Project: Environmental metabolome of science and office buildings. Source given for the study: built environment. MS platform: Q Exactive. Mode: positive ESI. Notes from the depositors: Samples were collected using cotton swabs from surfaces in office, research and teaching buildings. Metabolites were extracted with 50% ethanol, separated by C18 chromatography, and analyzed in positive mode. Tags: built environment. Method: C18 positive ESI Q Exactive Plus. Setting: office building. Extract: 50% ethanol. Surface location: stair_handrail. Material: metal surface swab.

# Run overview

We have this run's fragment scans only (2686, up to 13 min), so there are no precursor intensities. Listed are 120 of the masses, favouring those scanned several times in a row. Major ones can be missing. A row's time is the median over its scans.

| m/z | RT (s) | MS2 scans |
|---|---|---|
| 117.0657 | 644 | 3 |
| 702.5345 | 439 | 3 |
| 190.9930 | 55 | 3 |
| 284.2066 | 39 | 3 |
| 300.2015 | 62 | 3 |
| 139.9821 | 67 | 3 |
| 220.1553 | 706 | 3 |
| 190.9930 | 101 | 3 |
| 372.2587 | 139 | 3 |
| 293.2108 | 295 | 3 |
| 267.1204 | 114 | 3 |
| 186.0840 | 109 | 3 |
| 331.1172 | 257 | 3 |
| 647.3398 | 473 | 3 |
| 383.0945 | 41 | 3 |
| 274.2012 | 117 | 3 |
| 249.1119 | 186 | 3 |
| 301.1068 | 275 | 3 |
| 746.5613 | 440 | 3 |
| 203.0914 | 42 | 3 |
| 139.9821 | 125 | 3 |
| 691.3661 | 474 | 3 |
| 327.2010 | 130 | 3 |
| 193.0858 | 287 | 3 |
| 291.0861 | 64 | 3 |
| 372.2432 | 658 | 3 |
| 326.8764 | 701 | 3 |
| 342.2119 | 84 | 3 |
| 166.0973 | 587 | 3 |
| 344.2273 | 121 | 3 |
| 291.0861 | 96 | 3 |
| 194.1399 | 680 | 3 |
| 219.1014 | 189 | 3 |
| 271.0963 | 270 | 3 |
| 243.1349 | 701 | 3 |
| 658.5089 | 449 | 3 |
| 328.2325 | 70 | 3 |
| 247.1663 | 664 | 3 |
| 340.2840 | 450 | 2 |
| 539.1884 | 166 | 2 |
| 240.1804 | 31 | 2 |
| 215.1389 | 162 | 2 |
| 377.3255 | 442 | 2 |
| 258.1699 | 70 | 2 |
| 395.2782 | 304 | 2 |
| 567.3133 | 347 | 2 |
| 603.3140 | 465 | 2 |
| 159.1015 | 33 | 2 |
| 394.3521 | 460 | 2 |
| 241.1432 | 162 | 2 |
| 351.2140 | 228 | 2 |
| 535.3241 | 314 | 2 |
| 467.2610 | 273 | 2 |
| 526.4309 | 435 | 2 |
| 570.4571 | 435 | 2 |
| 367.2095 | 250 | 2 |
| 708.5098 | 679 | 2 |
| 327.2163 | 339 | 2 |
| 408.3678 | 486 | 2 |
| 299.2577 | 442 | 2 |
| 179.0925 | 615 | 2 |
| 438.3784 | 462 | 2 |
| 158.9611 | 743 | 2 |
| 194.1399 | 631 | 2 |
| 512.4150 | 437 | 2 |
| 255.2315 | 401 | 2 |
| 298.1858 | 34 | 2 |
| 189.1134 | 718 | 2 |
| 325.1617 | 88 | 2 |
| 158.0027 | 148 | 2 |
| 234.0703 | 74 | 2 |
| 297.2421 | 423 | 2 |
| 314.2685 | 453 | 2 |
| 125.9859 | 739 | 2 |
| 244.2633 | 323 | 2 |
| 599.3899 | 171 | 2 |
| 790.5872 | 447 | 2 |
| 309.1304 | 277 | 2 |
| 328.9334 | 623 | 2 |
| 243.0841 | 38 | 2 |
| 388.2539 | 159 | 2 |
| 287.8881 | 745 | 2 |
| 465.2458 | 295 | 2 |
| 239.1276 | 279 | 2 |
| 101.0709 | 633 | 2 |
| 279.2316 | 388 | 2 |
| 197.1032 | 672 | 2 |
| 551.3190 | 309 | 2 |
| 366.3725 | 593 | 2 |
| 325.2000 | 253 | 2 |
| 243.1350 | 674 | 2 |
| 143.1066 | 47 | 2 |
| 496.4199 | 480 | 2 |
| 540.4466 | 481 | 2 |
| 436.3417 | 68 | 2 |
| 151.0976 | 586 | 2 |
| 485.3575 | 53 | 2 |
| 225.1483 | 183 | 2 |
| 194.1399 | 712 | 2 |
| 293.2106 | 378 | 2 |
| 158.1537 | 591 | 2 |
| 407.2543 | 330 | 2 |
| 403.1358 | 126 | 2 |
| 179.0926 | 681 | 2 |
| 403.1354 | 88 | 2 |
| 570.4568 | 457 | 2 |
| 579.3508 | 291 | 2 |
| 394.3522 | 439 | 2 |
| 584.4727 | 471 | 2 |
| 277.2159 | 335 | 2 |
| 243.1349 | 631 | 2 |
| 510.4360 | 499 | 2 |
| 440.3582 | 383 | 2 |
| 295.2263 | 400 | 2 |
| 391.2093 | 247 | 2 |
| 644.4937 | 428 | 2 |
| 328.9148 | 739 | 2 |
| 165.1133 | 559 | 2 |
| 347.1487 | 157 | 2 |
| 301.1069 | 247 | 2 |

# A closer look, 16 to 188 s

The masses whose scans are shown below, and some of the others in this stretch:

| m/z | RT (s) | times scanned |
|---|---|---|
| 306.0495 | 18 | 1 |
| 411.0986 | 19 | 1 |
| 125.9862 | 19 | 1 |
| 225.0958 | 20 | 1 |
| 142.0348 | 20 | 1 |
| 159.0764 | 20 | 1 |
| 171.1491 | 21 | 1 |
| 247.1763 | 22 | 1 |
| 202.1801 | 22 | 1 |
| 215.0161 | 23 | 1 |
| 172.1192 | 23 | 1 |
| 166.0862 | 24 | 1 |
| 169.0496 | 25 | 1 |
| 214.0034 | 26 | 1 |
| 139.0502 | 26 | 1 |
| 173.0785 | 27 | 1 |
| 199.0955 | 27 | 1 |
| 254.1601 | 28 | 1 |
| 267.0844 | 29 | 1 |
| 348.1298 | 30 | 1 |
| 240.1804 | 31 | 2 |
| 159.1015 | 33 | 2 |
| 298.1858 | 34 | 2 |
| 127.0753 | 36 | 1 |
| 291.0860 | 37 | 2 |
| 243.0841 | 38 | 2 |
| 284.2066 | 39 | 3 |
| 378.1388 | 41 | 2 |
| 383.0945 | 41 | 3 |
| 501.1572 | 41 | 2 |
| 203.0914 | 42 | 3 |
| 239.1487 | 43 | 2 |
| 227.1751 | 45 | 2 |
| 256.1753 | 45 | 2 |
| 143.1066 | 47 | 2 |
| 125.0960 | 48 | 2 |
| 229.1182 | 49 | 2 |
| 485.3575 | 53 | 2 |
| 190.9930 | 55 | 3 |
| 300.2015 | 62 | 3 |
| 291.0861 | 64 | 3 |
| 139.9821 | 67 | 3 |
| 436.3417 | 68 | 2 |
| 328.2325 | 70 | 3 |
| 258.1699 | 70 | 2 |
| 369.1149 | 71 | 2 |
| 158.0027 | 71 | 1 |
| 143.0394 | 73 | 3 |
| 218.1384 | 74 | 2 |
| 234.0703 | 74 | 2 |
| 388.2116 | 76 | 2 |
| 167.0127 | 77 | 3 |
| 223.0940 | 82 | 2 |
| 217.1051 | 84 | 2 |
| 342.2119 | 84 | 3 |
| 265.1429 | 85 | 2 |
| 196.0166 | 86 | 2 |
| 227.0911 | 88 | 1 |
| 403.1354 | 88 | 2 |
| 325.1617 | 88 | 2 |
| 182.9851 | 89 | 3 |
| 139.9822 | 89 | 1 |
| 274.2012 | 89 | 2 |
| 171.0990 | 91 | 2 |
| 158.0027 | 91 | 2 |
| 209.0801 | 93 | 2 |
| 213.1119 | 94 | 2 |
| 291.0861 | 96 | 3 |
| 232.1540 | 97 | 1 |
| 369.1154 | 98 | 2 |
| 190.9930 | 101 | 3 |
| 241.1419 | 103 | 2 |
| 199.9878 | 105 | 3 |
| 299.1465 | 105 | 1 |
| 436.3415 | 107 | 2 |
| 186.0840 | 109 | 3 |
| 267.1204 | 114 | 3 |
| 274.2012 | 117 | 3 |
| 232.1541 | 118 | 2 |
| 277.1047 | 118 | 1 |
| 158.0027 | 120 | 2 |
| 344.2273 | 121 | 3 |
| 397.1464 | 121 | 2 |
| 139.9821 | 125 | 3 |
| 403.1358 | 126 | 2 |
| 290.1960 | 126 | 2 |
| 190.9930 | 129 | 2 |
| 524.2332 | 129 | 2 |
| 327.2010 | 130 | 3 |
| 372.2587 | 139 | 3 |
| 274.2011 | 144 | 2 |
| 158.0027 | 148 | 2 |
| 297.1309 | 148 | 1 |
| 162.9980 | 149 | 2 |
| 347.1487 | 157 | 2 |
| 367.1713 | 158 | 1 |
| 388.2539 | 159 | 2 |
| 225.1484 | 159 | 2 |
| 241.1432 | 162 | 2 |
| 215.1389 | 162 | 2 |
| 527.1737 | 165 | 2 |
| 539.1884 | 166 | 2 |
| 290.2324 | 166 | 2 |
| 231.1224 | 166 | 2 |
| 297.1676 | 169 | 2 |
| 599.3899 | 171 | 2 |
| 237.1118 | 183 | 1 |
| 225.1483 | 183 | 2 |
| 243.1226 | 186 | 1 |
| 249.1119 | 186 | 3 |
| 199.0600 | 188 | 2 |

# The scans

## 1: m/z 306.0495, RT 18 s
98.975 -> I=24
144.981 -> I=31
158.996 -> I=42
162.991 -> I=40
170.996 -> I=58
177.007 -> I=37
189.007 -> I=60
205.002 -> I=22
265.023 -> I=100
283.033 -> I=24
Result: Likely metal adduct ion. Estimated probability 0.81.

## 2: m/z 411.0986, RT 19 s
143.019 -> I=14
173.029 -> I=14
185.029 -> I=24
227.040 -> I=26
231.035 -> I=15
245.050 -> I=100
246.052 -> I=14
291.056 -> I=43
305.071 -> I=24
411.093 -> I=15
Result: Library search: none. Formula: undetermined. Losses from the precursor: C6H12O6 to 231.035.

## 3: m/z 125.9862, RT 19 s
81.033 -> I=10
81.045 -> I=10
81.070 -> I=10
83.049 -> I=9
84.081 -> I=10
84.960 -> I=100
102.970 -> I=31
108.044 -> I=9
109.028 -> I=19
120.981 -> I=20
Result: Reads as calcium adduct ion (CaC3H4NO2+). Estimated probability 0.65.

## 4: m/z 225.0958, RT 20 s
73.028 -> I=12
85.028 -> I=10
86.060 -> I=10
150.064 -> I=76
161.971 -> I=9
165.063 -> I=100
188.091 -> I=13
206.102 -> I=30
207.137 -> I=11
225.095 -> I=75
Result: Ion formula probably C7H14N4NaO3+. This scan alone may not settle the call. Estimated probability 0.69.

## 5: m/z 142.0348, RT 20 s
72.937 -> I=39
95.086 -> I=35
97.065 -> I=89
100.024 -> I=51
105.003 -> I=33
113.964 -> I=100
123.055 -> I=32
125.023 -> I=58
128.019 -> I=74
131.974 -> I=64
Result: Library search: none. Formula: undetermined. Losses from the precursor: C2H2O to 100.024.

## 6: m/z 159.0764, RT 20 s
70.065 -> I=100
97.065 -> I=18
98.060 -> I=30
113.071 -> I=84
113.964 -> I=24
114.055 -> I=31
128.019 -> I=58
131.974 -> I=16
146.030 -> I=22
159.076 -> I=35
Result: C6H11N2O3+; most likely C6H10N2O3 as [M+H]+. No structure assigned. Estimated probability 0.85.

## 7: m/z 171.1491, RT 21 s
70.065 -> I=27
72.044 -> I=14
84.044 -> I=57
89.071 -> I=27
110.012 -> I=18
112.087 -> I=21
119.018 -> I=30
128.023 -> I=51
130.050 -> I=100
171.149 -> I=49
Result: Ion formula probably C9H19N2O+. Some main peaks are unassigned, so the spectrum may be mixed.

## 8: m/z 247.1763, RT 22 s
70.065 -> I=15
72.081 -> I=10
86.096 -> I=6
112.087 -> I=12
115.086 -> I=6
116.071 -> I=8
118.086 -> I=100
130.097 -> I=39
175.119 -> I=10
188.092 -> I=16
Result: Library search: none. Ranked ion formulas (unconfirmed): C10H23N4O3+ 0.25. Fragments with one fitting formula: 130.097 C5H12N3O+, 118.086 C5H12NO2+, 112.087 C5H10N3+, 72.081 C4H10N+, 70.065 C4H8N+. Commonly read as 70.065 (proline immonium), though other structures fit.

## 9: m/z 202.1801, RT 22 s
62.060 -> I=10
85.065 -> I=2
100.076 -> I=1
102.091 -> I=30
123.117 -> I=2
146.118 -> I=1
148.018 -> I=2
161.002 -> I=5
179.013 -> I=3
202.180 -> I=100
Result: [M+H]+ of C11H23NO2, probably 4-Hydroxy-1-(2-hydroxyethyl)-2,2,6,6-tetramethylpiperidine, CC1(C)CC(O)CC(C)(C)N1CCO. Estimated probability 0.76. Likely class: Piperidines.
Chance of each structure for C11H23NO2 [M+H]+: 4-Hydroxy-1-(2-hydroxyethyl)-2,2,6,6-tetramethylpiperidine, CC1(C)CC(O)CC(C)(C)N1CCO (0.76) | 1-(2-hydroxyethyl)-2,2,5,6-tetramethylpiperidin-4-ol, CC1C(O)CC(C)(C)N(CCO)C1C (0.04) | 1-(2-hydroxyethyl)-2,2,5,5-tetramethylpiperidin-4-ol, CC1(C)CN(CCO)C(C)(C)CC1O (0.04) | other (0.16)

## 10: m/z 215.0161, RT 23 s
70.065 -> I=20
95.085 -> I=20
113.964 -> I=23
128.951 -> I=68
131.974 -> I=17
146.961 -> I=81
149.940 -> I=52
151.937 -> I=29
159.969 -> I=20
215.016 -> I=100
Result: Likely inorganic or metal-containing ion. Estimated probability 0.80.

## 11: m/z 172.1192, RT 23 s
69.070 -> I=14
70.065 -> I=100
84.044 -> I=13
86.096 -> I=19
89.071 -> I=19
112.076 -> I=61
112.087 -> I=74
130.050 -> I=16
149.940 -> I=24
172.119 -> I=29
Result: C6H14N5O+; most likely C6H13N5O as [M+H]+. No structure assigned. Estimated probability 0.75.

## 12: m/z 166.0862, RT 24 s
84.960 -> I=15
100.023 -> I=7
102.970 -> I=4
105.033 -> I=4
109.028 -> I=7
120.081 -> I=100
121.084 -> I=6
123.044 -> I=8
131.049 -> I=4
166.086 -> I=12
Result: [M+H]+ of C9H11NO2, probably Phenylalanine, NC(Cc1ccccc1)C(=O)O. Estimated probability 0.81.
Chance of each structure for C9H11NO2 [M+H]+: Phenylalanine, NC(Cc1ccccc1)C(=O)O (0.81) | other (0.19)

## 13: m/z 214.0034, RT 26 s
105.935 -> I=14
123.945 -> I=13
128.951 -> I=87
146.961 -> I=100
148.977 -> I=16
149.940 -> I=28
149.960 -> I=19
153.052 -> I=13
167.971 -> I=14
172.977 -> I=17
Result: Likely inorganic or metal-containing ion. Estimated probability 0.80.

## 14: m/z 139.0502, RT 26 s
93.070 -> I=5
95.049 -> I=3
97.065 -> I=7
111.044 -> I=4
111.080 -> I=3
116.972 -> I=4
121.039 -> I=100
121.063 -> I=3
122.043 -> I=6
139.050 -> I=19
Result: [M+H]+ of C6H6N2O2; best candidate, uncertain: Urocanic acid, O=C(O)C=Cc1cnc[nH]1. Estimated probability 0.64.
Chance of each structure for C6H6N2O2 [M+H]+: Urocanic acid, O=C(O)C=Cc1cnc[nH]1 (0.64) | other (0.36)

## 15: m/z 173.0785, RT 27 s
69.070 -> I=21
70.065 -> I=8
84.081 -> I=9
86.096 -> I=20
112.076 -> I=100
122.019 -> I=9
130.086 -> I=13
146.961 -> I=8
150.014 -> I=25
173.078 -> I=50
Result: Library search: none. Formula: undetermined. Fragments with one fitting formula: 70.065 C4H8N+.

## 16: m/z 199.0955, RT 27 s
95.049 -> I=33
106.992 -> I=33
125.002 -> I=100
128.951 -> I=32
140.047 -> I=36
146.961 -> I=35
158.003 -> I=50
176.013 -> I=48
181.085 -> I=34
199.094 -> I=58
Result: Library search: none. Formula: undetermined. Losses from the precursor: H2O to 181.085. Fragments with one fitting formula: 95.049 C6H7O+.

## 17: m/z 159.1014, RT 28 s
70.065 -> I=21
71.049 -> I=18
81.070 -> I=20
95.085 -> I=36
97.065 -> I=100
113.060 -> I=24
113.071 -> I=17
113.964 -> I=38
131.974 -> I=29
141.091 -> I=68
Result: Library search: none. Formula: undetermined. Losses from the precursor: H2O to 141.091, C2H6O to 113.060, CH2O2 + H2O to 95.085. Fragments with one fitting formula: 141.091 C8H13O2+, 113.060 C6H9O2+, 97.065 C6H9O+, 95.085 C7H11+, 81.070 C6H9+.

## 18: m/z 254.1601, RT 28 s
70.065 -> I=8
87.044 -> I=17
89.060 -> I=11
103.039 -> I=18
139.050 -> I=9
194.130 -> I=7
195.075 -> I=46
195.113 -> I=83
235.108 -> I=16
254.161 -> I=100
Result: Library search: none. Formula: undetermined. Fragments with one fitting formula: 139.050 C6H7N2O2+, 89.060 C4H9O2+.

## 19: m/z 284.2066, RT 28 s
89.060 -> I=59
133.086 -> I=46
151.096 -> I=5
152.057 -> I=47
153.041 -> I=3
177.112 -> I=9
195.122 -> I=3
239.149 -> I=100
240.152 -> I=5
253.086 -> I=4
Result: Ion formula probably C12H30NO6+. Estimated probability 0.58.
Chance of each structure for C12H26O6 [M+NH4]+: 3,6,9,12,15-Pentaoxaheptadecan-1-ol, CCOCCOCCOCCOCCOCCO (0.26) | other (0.74)

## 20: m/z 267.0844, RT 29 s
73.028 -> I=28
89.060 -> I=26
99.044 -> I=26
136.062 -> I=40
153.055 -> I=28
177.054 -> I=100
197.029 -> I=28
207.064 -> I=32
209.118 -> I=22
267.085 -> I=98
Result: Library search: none. Formula: undetermined. Losses from the precursor: C2H4O2 to 207.064. Fragments with one fitting formula: 153.055 C8H9O3+, 136.062 C5H6N5+, 99.044 C5H7O2+, 89.060 C4H9O2+, 73.028 C3H5O2+. Commonly read as 136.062 (protonated adenine), 89.060 (polyethylene glycol unit), though other structures fit.

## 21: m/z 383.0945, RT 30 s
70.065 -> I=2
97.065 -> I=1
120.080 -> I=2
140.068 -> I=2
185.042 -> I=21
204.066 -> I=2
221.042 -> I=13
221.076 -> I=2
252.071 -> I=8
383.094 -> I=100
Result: C15H20NaO10+; most likely C15H20O10 as [M+Na]+. No structure assigned. This scan alone may not settle the call. Estimated probability 0.74.

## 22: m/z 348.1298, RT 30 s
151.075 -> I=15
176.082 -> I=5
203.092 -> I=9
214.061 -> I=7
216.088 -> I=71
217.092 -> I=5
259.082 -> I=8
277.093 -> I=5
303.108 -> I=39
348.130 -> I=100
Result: Likely Kinetin Riboside, OCC1OC(n2cnc3c(NCc4ccco4)ncnc32)C(O)C1O or a close isomer (C15H17N5O5, [M+H]+). Estimated probability 0.89.
Chance of each structure for C15H17N5O5 [M+H]+: Kinetin Riboside, OCC1OC(n2cnc3c(NCc4ccco4)ncnc32)C(O)C1O (0.47) | CC#Cc1nc(N)c2c(C(N)=O)cn(C3OC(CO)C(O)C3O)c2n1 (0.06) | other (0.47)

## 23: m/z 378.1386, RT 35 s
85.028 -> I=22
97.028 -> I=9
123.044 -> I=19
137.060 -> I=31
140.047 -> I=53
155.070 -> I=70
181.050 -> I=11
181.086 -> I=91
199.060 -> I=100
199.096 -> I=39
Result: Elutes with scan 21, and together they fit one molecule, C15H20O10, as [M+Na]+ there and [M+NH4]+ here. [M+NH4]+ of C15H20O10: Glucosyringic acid, COc1cc(C(=O)O)cc(OC)c1OC1OC(CO)C(O)C(O)C1O, or an isomer much like it. Estimated probability 0.94. Likely class: Tannins.
Chance of each structure for C15H20O10 [M+NH4]+: Glucosyringic acid, COc1cc(C(=O)O)cc(OC)c1OC1OC(CO)C(O)C(O)C1O (0.35) | Benzoic acid + 1O, 2MeO, O-Hex, COc1cc(C(=O)OC2OC(CO)C(O)C(O)C2O)cc(OC)c1O (0.18) | other (0.47)

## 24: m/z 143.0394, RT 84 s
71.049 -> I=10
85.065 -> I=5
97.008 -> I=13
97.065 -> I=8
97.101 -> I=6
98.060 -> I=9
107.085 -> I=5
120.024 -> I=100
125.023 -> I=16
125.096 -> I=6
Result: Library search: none. Formula: undetermined. Fragments with one fitting formula: 98.060 C5H8NO+, 97.065 C6H9O+, 71.049 C4H7O+.

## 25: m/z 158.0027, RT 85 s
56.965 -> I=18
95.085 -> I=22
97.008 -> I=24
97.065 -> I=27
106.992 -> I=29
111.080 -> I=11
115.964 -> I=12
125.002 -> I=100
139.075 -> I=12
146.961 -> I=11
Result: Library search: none. Formula: undetermined.

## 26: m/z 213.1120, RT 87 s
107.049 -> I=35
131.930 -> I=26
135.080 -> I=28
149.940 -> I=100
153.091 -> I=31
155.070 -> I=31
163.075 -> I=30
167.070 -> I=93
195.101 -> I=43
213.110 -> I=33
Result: C11H17O4+; most likely C11H16O4 as [M+H]+. No structure assigned. Estimated probability 0.97.

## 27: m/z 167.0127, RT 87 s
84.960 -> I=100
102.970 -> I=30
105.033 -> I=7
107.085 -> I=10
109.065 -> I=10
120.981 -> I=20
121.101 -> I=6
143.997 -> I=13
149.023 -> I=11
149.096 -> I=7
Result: Likely inorganic or metal-containing ion. Estimated probability 0.80.

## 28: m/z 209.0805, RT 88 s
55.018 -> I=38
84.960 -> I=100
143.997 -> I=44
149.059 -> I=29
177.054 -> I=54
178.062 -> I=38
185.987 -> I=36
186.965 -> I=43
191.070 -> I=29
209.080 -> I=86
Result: Composition C11H13O4+; not identified further. This scan alone may not settle the call. Estimated probability 0.98.

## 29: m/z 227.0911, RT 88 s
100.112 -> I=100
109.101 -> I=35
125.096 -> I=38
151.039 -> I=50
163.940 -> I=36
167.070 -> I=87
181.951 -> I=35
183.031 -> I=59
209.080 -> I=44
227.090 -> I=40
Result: C11H15O5+; most likely C11H14O5 as [M+H]+. No structure assigned. Estimated probability 0.93.

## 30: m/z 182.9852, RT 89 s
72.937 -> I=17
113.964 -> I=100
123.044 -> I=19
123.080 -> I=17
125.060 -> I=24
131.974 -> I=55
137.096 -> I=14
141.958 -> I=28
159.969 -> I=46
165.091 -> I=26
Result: Reads as iron adduct ion (FeC5H7N2O2+). This scan alone may not settle the call. Estimated probability 0.92.

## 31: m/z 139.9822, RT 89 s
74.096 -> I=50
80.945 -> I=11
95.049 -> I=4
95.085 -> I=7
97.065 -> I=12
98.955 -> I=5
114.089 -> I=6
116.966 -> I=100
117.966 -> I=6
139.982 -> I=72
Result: Likely inorganic or metal-containing ion. This scan alone may not settle the call. Estimated probability 0.78.

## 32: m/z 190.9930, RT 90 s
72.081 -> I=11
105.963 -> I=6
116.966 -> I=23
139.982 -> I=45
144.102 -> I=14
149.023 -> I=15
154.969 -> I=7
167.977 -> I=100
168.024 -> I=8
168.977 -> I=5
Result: Likely inorganic or metal-containing ion. Estimated probability 0.80.

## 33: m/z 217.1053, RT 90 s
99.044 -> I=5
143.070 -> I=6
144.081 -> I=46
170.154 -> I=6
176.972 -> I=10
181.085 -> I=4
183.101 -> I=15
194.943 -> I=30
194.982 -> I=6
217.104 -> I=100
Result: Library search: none. Formula: undetermined. Fragments with one fitting formula: 143.070 C7H11O3+, 99.044 C5H7O2+.

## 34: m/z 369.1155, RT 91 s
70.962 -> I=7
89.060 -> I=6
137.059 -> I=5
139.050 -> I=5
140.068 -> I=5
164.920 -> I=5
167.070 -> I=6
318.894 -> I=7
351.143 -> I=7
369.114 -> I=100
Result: Ion formula probably C15H22NaO9+. This scan alone may not settle the call.

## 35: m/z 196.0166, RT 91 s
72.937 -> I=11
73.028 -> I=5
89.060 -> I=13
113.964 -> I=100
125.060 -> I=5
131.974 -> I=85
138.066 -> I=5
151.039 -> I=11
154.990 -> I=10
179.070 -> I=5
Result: Reads as iron adduct ion (FeC6H10N3O+). Estimated probability 0.73.

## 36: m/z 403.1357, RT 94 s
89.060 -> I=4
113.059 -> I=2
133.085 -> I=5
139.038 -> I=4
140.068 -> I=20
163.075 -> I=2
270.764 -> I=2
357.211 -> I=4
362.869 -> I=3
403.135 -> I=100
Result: Ion formula probably C19H24NaO8+. This scan alone may not settle the call.

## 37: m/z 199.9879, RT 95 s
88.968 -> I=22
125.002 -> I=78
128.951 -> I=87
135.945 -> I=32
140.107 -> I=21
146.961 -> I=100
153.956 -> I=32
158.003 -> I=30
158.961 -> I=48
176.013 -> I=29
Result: Reads as iron adduct ion (FeC5H8N2O3+). Estimated probability 0.95.

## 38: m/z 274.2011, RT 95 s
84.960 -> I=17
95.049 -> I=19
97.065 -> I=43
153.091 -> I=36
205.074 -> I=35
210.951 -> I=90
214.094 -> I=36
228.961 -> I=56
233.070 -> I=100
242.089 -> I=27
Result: Composition C14H28NO4+; not identified further. This scan alone may not settle the call. Some main peaks are unassigned, so the spectrum may be mixed.

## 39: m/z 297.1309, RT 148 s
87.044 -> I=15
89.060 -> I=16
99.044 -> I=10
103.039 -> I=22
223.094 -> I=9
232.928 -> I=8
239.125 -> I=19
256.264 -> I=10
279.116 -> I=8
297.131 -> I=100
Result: Composition C13H22NaO6+; not identified further. This ion alone may not settle the call. Estimated probability 0.97.

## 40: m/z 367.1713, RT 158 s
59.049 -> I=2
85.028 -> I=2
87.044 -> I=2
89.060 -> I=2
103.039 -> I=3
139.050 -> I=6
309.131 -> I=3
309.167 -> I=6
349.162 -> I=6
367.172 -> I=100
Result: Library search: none. Ranked ion formulas (unconfirmed): C15H23N6O5+ 0.51. If right, neutral C15H22N6O5, [M+H]+. Losses from the precursor: H2O to 349.162. Fragments with one fitting formula: 139.050 C6H7N2O2+, 103.039 C4H7O3+, 89.060 C4H9O2+, 87.044 C4H7O2+, 85.028 C4H5O2+. Commonly read as 89.060 (polyethylene glycol unit), though other structures fit.

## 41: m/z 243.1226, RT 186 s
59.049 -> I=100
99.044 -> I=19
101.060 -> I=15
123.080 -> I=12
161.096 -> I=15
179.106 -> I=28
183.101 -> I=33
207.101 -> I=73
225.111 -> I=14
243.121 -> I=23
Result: C12H19O5+; most likely C12H18O5 as [M+H]+. No structure assigned. Estimated probability 0.84.

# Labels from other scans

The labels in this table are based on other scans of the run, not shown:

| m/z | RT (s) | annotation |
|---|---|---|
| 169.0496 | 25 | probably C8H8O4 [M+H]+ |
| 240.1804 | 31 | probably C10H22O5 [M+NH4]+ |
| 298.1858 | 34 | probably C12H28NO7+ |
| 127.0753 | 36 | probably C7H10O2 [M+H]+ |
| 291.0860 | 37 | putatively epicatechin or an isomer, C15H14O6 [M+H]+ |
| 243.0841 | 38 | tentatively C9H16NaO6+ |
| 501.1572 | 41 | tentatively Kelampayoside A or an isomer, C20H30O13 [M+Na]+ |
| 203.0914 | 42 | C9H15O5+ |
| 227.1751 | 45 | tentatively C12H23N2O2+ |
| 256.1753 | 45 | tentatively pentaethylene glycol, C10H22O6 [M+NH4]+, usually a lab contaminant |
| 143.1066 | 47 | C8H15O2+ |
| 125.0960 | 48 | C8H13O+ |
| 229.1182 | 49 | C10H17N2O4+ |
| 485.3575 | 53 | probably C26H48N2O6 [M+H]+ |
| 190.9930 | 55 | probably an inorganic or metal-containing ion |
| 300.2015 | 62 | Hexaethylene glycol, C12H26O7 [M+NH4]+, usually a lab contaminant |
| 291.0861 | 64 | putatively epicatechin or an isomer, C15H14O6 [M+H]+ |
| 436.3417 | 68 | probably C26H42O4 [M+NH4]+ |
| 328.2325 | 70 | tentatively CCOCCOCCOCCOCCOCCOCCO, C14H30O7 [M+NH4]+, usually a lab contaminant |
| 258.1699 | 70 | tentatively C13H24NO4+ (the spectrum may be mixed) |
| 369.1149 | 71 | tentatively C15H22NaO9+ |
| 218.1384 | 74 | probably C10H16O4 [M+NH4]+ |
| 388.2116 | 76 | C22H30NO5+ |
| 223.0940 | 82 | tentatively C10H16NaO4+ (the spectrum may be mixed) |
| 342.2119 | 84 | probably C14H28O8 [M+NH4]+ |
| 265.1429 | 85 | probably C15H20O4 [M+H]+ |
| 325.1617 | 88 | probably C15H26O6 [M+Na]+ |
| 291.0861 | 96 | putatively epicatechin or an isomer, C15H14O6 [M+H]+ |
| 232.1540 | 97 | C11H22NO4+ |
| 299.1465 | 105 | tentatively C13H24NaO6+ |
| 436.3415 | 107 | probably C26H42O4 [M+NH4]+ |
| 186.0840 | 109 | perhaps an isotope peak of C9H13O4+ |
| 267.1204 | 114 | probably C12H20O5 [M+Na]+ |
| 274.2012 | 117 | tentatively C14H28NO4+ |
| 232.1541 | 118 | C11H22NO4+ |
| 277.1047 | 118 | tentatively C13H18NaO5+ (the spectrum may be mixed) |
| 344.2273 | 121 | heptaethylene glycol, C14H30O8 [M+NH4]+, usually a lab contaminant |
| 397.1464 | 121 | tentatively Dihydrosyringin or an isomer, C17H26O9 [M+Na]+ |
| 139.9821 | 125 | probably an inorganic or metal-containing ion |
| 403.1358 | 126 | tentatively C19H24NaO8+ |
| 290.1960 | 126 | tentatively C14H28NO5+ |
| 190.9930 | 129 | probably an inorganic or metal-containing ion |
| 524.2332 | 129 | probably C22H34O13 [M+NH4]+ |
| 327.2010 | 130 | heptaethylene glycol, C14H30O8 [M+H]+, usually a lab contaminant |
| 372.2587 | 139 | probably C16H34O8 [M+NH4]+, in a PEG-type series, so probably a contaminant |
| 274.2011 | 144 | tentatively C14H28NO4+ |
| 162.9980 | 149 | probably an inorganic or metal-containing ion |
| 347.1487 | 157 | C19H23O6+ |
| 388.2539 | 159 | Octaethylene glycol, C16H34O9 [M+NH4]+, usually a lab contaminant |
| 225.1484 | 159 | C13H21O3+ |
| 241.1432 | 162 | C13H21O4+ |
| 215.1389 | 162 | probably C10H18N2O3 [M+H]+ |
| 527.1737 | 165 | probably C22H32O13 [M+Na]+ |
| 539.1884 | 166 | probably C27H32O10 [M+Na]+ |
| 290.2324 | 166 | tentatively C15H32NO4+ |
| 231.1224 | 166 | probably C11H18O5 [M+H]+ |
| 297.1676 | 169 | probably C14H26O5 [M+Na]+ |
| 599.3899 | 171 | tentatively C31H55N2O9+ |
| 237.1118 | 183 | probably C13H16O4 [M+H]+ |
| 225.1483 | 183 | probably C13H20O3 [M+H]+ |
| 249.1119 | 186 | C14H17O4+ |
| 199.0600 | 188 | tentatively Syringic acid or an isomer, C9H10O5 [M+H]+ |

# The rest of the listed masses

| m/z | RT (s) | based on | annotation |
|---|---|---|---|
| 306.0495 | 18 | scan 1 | probably a metal adduct ion |
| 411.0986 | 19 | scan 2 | unknown |
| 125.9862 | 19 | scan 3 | probably a calcium adduct ion |
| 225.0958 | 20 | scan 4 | tentatively C7H14N4NaO3+ |
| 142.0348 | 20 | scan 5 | unknown |
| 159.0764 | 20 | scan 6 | probably C6H10N2O3 [M+H]+ |
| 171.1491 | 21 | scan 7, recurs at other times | tentatively C9H19N2O+ (the spectrum may be mixed) (perhaps background, or a peak's tail) |
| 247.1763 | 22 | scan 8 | unknown |
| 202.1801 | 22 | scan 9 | likely 4-Hydroxy-1-(2-hydroxyethyl)-2,2,6,6-tetramethylpiperidine, C11H23NO2 [M+H]+, usually a lab contaminant |
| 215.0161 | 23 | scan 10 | probably an inorganic or metal-containing ion |
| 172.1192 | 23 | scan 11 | probably C6H13N5O [M+H]+ |
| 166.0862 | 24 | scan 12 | likely Phenylalanine, C9H11NO2 [M+H]+ |
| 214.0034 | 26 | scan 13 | probably an inorganic or metal-containing ion |
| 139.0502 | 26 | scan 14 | tentatively Urocanic acid, C6H6N2O2 [M+H]+ |
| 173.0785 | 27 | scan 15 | unknown |
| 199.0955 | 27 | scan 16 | unknown |
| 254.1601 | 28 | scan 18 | unknown |
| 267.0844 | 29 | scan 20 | unknown |
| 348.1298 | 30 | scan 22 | likely Kinetin Riboside or an isomer, C15H17N5O5 [M+H]+ |
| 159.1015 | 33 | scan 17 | unknown |
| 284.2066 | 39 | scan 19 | tentatively C12H30NO6+ |
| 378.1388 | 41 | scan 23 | Glucosyringic acid or an isomer, C15H20O10 [M+NH4]+ |
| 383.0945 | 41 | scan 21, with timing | probably [M+Na]+ of the molecule that gives 378.1388 (Glucosyringic acid or an isomer) |
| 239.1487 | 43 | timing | probably [M+H]+ of the molecule that gives 256.1753 (tentatively pentaethylene glycol), usually a lab contaminant |
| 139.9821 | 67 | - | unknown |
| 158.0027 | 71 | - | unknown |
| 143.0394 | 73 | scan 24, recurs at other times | unknown (perhaps background, or a peak's tail) |
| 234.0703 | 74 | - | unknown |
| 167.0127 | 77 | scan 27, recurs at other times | probably an inorganic or metal-containing ion (perhaps background, or a peak's tail) |
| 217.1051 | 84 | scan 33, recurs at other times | unknown (perhaps background, or a peak's tail) |
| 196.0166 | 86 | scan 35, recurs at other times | probably an iron adduct ion (perhaps background, or a peak's tail) |
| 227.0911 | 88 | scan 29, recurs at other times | probably C11H14O5 [M+H]+ (perhaps background, or a peak's tail) |
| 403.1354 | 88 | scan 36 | tentatively C19H24NaO8+ |
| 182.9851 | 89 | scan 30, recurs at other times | probably an iron adduct ion (perhaps background, or a peak's tail) |
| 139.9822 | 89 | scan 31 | probably an inorganic or metal-containing ion |
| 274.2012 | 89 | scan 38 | probably C14H28NO4+ (the spectrum may be mixed) |
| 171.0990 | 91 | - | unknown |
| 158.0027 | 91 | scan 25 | unknown |
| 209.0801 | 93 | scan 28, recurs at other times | probably C11H13O4+ (perhaps background, or a peak's tail) |
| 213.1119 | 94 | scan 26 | probably C11H16O4 [M+H]+ |
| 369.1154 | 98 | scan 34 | tentatively C15H22NaO9+ |
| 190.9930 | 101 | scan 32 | probably an inorganic or metal-containing ion |
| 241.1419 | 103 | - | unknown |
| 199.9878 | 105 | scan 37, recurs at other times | probably an iron adduct ion (perhaps background, or a peak's tail) |
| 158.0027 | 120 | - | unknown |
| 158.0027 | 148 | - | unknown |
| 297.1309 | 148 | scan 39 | probably C13H22NaO6+ |
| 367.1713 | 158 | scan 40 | unknown |
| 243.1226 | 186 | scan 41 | probably C12H18O5 [M+H]+ |

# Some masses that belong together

- At 41 s, 2 masses probably come from one molecule, Glucosyringic acid or an isomer (C15H20O10): 378.1388 [M+NH4]+ and 383.0945 [M+Na]+.
- At 45 s, 2 masses probably come from one molecule, tentatively pentaethylene glycol (C10H22O6), usually a lab contaminant: 256.1753 [M+NH4]+ and 239.1487 [M+H]+.